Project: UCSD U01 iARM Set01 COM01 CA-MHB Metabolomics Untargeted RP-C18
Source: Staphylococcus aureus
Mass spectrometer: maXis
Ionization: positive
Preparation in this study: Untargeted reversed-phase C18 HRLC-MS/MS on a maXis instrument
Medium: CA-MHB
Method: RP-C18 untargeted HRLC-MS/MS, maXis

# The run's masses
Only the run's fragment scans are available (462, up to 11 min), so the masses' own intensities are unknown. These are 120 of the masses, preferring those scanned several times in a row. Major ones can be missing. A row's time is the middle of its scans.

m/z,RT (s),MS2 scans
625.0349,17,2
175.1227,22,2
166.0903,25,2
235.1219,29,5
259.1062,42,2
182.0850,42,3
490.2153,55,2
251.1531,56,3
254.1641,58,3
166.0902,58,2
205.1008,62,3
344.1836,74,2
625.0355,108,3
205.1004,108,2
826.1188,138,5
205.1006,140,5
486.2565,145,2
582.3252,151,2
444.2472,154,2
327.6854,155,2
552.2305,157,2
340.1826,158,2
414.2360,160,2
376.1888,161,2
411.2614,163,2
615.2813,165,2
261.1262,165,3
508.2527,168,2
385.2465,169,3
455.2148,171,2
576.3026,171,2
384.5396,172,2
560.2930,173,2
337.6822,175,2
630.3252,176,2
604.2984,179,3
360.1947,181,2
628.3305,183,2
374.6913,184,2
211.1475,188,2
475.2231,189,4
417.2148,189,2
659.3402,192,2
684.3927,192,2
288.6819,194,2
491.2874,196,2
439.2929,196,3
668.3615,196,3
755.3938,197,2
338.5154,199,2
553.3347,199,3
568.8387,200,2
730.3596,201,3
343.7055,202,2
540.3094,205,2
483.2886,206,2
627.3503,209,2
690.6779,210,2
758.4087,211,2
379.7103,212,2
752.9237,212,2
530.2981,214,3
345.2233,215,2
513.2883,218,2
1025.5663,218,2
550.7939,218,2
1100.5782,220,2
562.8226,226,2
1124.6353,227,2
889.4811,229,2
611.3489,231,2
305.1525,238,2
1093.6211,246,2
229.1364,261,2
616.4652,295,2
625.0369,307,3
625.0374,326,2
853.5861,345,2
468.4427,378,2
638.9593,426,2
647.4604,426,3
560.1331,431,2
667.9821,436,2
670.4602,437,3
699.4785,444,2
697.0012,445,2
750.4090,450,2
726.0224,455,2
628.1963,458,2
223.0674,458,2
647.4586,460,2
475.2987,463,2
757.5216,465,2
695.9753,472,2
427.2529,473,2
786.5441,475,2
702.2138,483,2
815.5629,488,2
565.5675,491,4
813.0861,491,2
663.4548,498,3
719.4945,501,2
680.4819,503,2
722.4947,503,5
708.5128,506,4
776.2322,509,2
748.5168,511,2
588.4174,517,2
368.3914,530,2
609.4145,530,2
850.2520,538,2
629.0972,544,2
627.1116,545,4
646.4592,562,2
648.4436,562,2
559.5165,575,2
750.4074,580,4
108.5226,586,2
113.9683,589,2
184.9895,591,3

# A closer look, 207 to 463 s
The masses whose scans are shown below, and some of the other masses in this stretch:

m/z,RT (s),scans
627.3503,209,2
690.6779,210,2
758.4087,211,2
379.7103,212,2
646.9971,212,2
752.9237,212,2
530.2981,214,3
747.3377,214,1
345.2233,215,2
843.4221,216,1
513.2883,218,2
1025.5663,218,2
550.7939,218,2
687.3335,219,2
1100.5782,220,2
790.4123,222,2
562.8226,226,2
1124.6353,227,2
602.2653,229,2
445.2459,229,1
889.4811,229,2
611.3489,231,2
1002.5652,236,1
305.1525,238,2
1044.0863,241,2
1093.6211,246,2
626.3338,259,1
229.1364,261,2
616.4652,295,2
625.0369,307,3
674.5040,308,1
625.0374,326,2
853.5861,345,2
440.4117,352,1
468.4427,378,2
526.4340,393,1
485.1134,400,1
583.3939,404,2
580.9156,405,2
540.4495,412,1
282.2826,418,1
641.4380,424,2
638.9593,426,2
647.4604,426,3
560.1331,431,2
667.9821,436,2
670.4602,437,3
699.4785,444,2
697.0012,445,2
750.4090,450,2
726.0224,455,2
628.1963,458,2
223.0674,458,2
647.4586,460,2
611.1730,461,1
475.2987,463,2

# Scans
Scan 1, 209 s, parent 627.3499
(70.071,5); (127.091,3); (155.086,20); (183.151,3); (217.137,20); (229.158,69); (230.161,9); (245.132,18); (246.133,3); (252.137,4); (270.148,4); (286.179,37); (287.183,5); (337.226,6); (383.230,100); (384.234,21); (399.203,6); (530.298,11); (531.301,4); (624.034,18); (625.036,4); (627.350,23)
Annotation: [M+H]+ of C32H46N6O7; probably Isoleucine, L-prolyl-phenylalanyl-prolylglycyl-prolyl-, CCC(C)C(NC(=O)C1CCCN1C(=O)CNC(=O)C1CCCN1C(=O)C(Cc1ccccc1)NC(=O)C1CCCN1)C(=O)O or a near isomer. Class: Polypeptides.
Peaks: 155.086 C12H11+; 229.158 C16H21O+; 245.132 C19H17+; 270.148 C17H20NO2+; 399.203 C21H27N4O4+; 530.298 C27H40N5O6+; 627.350 precursor

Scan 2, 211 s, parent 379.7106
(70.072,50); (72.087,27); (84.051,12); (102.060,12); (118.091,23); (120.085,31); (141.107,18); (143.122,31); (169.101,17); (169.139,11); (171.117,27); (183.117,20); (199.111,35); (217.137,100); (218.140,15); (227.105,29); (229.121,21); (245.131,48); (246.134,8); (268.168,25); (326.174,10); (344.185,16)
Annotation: No confident match or formula.

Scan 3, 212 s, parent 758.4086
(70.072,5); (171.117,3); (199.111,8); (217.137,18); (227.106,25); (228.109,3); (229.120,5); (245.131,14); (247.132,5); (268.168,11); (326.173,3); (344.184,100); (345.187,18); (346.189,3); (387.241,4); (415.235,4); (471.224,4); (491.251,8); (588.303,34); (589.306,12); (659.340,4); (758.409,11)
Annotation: C37H56N7O10+; most likely C37H55N7O10 as [M+H]+. No structure assigned.
Peaks: 199.111 C14H15O+; 245.131 C19H17+; 758.409 precursor
Ranked candidates for C37H55N7O10 [M+H]+: CC(NC(=O)C(N)C(C)C)C(=O)N1CCCC1C(=O)NC(Cc1ccccc1)C(=O)N1CCCC1C(=O)NC(CCC(=O)O)C(=O)NC(C(=O)O)C(C)C (in silico) (0.22); something else (0.78)

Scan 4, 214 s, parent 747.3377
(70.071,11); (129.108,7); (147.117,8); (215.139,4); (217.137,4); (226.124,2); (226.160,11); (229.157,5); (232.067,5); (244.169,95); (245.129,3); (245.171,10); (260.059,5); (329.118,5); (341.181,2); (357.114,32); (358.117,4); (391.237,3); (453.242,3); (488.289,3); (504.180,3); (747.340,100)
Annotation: Tentative composition C30H51N8O12S+. This spectrum alone may not be enough to confirm it.
Peaks: 147.117 C11H15+; 215.139 C10H19N2O3+; 217.137 C10H21N2OS+; 226.160 C16H20N+; 747.340 precursor

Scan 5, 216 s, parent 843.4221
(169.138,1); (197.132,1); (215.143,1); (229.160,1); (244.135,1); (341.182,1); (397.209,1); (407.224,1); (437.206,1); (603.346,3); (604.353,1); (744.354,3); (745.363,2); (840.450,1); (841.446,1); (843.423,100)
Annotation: C38H60N8NaO12+; most likely C38H60N8O12 as [M+Na]+. No structure assigned. This ion alone may not settle the call.
Peaks: 197.132 C15H17+; 215.143 C15H19O+; 229.160 C16H21O+; 843.423 precursor

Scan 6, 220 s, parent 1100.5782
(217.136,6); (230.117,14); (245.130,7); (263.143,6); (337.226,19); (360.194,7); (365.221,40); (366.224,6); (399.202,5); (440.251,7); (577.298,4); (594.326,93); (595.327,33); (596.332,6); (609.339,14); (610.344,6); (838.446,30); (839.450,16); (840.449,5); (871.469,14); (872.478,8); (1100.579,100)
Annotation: The ion is C55H78N11O13+. Class: Carboxylic acids and derivatives.
Peaks: 230.117 C14H16NO2+; 263.143 C19H19O+; 1100.579 precursor

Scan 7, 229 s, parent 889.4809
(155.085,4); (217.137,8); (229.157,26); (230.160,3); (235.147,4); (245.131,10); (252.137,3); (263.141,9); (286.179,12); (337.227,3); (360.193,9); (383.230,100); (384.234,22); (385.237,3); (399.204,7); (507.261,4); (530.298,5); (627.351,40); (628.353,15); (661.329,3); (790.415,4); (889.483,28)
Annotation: [M+H]+ of C46H64N8O10; a weak lead is CCC(C)C(NC(=O)C1CCCN1C(=O)CNC(=O)C1CCCN1C(=O)C(Cc1ccccc1)NC(=O)C1CCCN1C(=O)C(Cc1ccc(O)cc1)NC(=O)C(N)C(C)C)C(=O)O or something close to it.
Peaks: 235.147 C18H19+; 263.141 C14H19N2O3+; 889.483 precursor
Ranked candidates for C46H64N8O10 [M+H]+: CCC(C)C(NC(=O)C1CCCN1C(=O)CNC(=O)C1CCCN1C(=O)C(Cc1ccccc1)NC(=O)C1CCCN1C(=O)C(Cc1ccc(O)cc1)NC(=O)C(N)C(C)C)C(=O)O (0.38); something else (0.62)

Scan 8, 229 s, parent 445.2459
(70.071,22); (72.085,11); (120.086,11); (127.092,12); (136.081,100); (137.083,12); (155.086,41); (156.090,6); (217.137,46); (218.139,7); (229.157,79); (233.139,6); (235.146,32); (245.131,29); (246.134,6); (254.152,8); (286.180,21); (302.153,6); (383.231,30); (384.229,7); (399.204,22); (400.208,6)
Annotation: Losses from the precursor: C2H6O to 399.204.

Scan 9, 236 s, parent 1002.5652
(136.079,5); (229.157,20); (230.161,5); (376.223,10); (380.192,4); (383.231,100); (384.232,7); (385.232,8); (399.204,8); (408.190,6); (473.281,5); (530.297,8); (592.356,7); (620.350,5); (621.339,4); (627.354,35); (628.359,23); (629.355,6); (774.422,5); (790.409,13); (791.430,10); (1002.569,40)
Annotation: C52H76N9O11+; most likely C52H75N9O11 as [M+H]+. No structure assigned.

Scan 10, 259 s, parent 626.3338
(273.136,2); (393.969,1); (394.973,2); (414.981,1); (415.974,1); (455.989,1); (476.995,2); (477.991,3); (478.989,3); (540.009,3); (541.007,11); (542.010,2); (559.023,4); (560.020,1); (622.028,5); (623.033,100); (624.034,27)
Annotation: Tentative composition C31H44N7O7+. Much of the strong signal is not assigned to this ion.

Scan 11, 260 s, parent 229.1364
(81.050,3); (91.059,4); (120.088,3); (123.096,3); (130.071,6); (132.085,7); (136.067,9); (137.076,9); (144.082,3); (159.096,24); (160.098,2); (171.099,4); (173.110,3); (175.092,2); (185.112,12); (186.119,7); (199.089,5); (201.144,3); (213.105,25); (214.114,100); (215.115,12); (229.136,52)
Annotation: Formula candidates: C11H21N2OS+ 0.21.

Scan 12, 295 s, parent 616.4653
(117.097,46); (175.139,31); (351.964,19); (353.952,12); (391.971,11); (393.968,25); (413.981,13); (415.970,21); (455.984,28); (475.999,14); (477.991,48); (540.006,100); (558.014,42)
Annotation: The ion is C30H66NO11+. A better scan would help confirm this. Much of the strong signal is not assigned to this ion.

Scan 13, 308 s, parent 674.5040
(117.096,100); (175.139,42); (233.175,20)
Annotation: The ion is C33H72NO12+. A better scan would help confirm this. Much of the strong signal is not assigned to this ion.

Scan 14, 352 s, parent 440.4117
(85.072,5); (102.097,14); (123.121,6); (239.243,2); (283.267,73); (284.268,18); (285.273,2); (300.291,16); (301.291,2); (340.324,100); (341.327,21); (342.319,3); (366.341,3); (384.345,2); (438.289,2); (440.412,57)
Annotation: The ion is C27H54NO3+. A better scan would help confirm this.

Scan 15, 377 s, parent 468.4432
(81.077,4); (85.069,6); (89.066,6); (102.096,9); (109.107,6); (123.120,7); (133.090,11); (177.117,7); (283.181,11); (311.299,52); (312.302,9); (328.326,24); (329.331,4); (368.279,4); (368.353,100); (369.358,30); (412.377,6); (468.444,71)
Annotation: The ion is C29H58NO3+. A better scan would help confirm this.

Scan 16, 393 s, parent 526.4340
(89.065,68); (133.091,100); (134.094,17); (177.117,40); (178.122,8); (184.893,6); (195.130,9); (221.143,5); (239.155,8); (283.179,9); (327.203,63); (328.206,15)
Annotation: Tentative composition C27H60NO8+. This spectrum alone may not be enough to confirm it. Much of the strong signal is not assigned to this ion.

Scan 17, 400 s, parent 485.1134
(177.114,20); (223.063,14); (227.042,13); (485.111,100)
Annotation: Tentative composition C23H21F3N2NaO3S+. This ion alone may not settle the call.

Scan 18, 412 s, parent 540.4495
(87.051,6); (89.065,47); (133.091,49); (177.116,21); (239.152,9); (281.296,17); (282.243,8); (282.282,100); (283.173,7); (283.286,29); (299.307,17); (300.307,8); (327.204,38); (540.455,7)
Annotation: Tentative composition C28H62NO8+. Much of the strong signal is not assigned to this ion.

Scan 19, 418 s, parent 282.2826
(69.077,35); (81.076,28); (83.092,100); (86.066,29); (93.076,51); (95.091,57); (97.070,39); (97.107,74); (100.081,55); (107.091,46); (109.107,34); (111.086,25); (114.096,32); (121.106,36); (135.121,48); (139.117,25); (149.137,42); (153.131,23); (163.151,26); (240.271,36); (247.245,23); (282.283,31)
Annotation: Tentative composition C18H36NO+. A better scan would help confirm this. Much of the strong signal is not assigned to this ion.

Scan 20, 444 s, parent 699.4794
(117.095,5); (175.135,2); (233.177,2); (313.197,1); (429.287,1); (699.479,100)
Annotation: Reads as siloxane background ion. A better scan would help confirm this.

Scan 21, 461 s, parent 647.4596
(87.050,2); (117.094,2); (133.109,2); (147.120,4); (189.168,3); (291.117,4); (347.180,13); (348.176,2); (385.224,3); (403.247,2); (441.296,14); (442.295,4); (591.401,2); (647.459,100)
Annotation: The ion is C42H64O3P+. A better scan would help confirm this.

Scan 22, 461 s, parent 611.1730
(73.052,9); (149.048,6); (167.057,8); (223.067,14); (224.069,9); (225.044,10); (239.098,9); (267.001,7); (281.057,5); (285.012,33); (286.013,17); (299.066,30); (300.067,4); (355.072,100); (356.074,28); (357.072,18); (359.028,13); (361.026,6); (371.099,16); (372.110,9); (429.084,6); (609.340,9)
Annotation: Reads as siloxane background ion.

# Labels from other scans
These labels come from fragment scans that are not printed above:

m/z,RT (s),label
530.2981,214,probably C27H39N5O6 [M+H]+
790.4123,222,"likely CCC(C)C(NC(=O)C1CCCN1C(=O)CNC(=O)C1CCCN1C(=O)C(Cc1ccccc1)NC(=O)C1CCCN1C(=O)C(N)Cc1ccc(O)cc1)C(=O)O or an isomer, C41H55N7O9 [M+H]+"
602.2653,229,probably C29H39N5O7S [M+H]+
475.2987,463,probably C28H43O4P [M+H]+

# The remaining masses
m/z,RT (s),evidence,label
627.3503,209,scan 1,"likely Isoleucine, L-prolyl-phenylalanyl-prolylglycyl-prolyl- or an isomer, C32H46N6O7 [M+H]+"
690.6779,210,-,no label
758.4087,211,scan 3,probably C37H55N7O10 [M+H]+
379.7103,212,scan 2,no label
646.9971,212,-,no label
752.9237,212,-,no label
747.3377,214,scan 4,tentatively C30H51N8O12S+
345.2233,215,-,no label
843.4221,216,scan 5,probably C38H60N8O12 [M+Na]+
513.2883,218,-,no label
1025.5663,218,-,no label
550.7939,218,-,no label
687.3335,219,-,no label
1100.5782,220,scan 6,C55H78N11O13+
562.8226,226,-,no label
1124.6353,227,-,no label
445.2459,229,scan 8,no label
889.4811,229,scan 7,"tentatively CCC(C)C(NC(=O)C1CCCN1C(=O)CNC(=O)C1CCCN1C(=O)C(Cc1ccccc1)NC(=O)C1CCCN1C(=O)C(Cc1ccc(O)cc1)NC(=O)C(N)C(C)C)C(=O)O or an isomer, C46H64N8O10 [M+H]+"
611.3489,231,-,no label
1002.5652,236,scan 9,probably C52H75N9O11 [M+H]+
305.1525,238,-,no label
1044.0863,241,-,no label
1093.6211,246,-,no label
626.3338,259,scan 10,tentatively C31H44N7O7+ (the spectrum may be mixed)
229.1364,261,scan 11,no label
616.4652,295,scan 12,probably C30H66NO11+ (the spectrum may be mixed)
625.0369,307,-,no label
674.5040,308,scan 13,probably C33H72NO12+ (the spectrum may be mixed)
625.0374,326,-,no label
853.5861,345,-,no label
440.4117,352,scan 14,probably C27H54NO3+
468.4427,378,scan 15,probably C29H58NO3+
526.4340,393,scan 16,tentatively C27H60NO8+ (the spectrum may be mixed)
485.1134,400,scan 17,tentatively C23H21F3N2NaO3S+
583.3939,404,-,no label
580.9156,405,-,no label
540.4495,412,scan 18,tentatively C28H62NO8+ (the spectrum may be mixed)
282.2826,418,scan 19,tentatively C18H36NO+ (the spectrum may be mixed)
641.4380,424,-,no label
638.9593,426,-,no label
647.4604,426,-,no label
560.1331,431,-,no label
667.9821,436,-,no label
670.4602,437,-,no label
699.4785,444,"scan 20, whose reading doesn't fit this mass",no label
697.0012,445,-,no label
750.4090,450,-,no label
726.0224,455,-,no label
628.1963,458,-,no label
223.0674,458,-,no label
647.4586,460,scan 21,probably C42H64O3P+
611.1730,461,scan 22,probably a siloxane background ion